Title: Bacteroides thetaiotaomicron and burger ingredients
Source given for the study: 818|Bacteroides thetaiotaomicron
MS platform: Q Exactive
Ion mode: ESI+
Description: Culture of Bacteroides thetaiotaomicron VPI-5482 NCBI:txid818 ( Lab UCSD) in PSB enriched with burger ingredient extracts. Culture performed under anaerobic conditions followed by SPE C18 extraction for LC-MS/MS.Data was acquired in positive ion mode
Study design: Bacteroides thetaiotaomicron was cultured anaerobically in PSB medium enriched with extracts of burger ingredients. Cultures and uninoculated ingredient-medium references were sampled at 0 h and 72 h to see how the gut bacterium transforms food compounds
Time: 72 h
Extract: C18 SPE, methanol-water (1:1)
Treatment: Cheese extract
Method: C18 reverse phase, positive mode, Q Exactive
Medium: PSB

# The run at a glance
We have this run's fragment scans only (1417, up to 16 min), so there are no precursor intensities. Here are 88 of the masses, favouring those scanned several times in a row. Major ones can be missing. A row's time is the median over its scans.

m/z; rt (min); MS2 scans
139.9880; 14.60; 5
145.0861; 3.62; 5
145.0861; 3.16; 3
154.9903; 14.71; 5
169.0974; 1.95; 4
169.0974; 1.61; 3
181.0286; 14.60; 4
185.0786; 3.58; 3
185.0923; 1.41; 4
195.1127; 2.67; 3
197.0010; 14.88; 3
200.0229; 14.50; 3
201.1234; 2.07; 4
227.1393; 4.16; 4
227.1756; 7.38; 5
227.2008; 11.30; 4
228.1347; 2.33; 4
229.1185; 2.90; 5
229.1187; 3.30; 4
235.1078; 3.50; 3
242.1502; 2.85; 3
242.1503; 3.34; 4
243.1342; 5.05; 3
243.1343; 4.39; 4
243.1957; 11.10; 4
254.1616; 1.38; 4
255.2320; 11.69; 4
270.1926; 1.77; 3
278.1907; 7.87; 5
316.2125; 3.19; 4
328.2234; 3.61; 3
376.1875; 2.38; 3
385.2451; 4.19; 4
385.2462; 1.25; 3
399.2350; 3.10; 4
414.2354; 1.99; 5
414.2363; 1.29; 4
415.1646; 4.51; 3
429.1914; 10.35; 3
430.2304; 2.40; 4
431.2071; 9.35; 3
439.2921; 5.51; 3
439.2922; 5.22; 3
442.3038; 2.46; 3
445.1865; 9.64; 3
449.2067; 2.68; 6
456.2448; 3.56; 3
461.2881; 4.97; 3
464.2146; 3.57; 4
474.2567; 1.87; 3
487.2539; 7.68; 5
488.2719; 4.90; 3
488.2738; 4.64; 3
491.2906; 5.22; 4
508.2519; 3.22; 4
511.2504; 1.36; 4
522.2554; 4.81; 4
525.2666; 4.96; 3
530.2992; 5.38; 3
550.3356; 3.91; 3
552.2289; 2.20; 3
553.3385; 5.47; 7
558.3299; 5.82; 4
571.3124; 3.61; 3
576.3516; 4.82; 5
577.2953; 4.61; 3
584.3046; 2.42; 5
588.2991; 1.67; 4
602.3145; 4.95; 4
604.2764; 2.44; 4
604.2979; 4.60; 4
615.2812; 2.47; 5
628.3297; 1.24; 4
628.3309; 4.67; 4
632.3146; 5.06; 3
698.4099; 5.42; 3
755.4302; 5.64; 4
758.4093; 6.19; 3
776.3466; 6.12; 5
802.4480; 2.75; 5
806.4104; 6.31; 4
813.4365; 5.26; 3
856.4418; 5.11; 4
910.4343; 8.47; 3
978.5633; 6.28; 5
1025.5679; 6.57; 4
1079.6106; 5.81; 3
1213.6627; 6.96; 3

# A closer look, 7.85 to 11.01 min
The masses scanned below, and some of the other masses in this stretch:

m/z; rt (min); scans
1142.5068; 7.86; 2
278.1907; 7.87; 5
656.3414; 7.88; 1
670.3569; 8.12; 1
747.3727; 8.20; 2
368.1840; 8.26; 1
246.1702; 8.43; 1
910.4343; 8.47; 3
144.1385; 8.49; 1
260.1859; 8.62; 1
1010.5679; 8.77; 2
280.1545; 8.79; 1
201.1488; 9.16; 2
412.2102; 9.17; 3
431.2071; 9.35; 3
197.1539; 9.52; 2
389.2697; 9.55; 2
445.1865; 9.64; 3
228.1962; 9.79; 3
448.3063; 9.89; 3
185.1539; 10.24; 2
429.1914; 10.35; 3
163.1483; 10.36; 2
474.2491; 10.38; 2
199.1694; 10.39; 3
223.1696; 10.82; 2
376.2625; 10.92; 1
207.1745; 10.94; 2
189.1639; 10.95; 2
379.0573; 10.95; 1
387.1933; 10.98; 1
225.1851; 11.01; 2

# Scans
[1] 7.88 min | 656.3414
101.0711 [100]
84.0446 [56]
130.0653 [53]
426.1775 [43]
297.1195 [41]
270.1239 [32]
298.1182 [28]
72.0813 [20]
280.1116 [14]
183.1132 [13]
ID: Likely formula C32H45N7O8 ([M+H]+, ion C32H46N7O8+). Estimated probability 0.97.
Candidates for C32H45N7O8 [M+H]+, with the chance of each:
- CC(C)CC(NC(=O)C(NC(=O)C(CCC(N)=O)NC(=O)C(Cc1c[nH]c2ccccc12)NC(=O)C1CCC(=O)N1)C(C)C)C(=O)O (in silico) 17%
- CCC(C)C(NC(=O)C(NC(=O)C(CCC(N)=O)NC(=O)C(Cc1c[nH]c2ccccc12)NC(=O)C1CCC(=O)N1)C(C)C)C(=O)O (in silico) 4%
- other 79%

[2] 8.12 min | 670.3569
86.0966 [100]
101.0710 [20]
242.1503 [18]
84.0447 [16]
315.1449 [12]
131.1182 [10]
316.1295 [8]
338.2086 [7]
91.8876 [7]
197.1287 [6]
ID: Fragment formulas: 101.0710 C4H9N2O+, 86.0966 C5H12N+. Ion formula C33H48N7O8+; adduct and structure open. Estimated probability 0.96.

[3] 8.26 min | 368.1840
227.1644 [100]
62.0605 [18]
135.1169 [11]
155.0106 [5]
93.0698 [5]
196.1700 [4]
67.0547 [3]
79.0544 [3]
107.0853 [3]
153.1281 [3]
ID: Level 3: LPE 10:1 | C15H30NO7P | [M+H]+.

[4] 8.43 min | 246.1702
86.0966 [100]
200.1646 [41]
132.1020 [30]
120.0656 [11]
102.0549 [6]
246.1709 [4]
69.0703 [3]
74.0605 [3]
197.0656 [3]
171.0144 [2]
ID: Ion formula C12H24NO4+; adduct and structure open. Estimated probability 1.00. Class: Carboxylic acids and derivatives.

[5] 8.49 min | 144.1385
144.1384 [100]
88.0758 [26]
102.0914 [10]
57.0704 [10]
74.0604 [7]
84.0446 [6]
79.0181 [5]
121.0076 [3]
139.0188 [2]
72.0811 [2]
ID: Peaks explained: 102.0914 C5H12NO+, 88.0758 C4H10NO+, 74.0604 C3H8NO+, 72.0811 C4H10N+, 57.0704 C4H9+. Likely formula C8H17NO ([M+H]+, ion C8H18NO+). Estimated probability 0.97. Class: Fatty Acyls.
Candidates for C8H17NO [M+H]+, with the chance of each:
- Octanamide, CCCCCCCC(N)=O 49%
- other 51%

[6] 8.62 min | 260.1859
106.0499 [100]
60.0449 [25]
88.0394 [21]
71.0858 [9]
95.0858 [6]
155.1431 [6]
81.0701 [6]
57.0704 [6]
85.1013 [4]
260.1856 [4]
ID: Assigned product ions: 106.0499 C3H8NO3+, 88.0394 C3H6NO2+, 71.0858 C5H11+, 60.0449 C2H6NO+. Neutral formula C13H25NO4 ([M+H]+); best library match Ser-C10:0, SMILES CCCCCCCCCC(=O)NC(CO)C(=O)O. Regioisomers cannot be ruled out by MS2.

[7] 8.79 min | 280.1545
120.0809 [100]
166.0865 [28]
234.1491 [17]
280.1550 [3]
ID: Ion formula C15H22NO4+; adduct and structure open. Estimated probability 1.00. Class: Carboxylic acids and derivatives.

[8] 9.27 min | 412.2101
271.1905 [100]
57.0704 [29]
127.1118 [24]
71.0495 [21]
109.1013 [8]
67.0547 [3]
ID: Assigned product ions: 271.1905 C15H27O4+, 127.1118 C8H15O+, 71.0495 C4H7O+, 57.0704 C4H9+. Ion formula C17H35NO8P+; adduct and structure open. Estimated probability 1.00. Class: Glycerophospholipids.

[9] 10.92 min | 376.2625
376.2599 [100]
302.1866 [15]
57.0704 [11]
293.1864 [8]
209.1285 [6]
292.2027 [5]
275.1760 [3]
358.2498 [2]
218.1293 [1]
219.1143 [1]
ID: Fragments with one fitting formula: 57.0704 C4H9+.

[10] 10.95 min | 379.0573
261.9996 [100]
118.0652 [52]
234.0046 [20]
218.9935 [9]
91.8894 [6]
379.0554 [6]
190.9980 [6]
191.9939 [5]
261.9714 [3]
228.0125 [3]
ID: Fragments: 261.9996 C12H8NO2S2+, 234.0046 C11H8NOS2+, 218.9935 C11H7OS2+, 118.0652 C8H8N+. Likely formula C20H14N2O2S2 ([M+H]+, ion C20H15N2O2S2+). Estimated probability 0.72.

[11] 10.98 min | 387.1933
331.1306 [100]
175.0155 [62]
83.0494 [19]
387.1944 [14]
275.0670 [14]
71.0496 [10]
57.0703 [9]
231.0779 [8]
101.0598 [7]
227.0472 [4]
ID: Losses from the precursor: C4H8 to 331.1306. Peaks explained: 275.0670 C13H11N2O5+, 83.0494 C5H7O+. Best ion formula, uncertain: C21H27N2O5+.

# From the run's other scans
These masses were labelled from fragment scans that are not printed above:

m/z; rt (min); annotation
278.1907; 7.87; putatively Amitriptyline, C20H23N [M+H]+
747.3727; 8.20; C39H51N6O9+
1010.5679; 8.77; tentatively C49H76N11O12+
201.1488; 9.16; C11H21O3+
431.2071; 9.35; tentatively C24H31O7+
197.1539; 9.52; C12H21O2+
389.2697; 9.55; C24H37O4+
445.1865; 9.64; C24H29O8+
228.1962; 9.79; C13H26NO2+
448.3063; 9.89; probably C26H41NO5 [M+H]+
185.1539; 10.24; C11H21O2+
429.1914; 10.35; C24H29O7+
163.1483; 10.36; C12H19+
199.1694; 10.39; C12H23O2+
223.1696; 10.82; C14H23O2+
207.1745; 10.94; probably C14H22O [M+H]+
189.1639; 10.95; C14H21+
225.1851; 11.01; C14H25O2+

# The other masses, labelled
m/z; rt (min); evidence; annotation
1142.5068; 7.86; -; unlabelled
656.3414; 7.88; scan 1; probably C32H45N7O8 [M+H]+
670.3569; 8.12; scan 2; C33H48N7O8+
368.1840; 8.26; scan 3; LPE 10:1, C15H30NO7P [M+H]+
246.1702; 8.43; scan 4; C12H24NO4+
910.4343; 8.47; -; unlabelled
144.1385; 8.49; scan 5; probably C8H17NO [M+H]+
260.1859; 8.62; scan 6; putatively Ser-C10:0, C13H25NO4 [M+H]+
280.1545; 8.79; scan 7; C15H22NO4+
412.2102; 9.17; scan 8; C17H35NO8P+
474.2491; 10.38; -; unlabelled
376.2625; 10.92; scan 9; unlabelled
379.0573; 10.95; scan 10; probably C20H14N2O2S2 [M+H]+
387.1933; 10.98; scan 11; tentatively C21H27N2O5+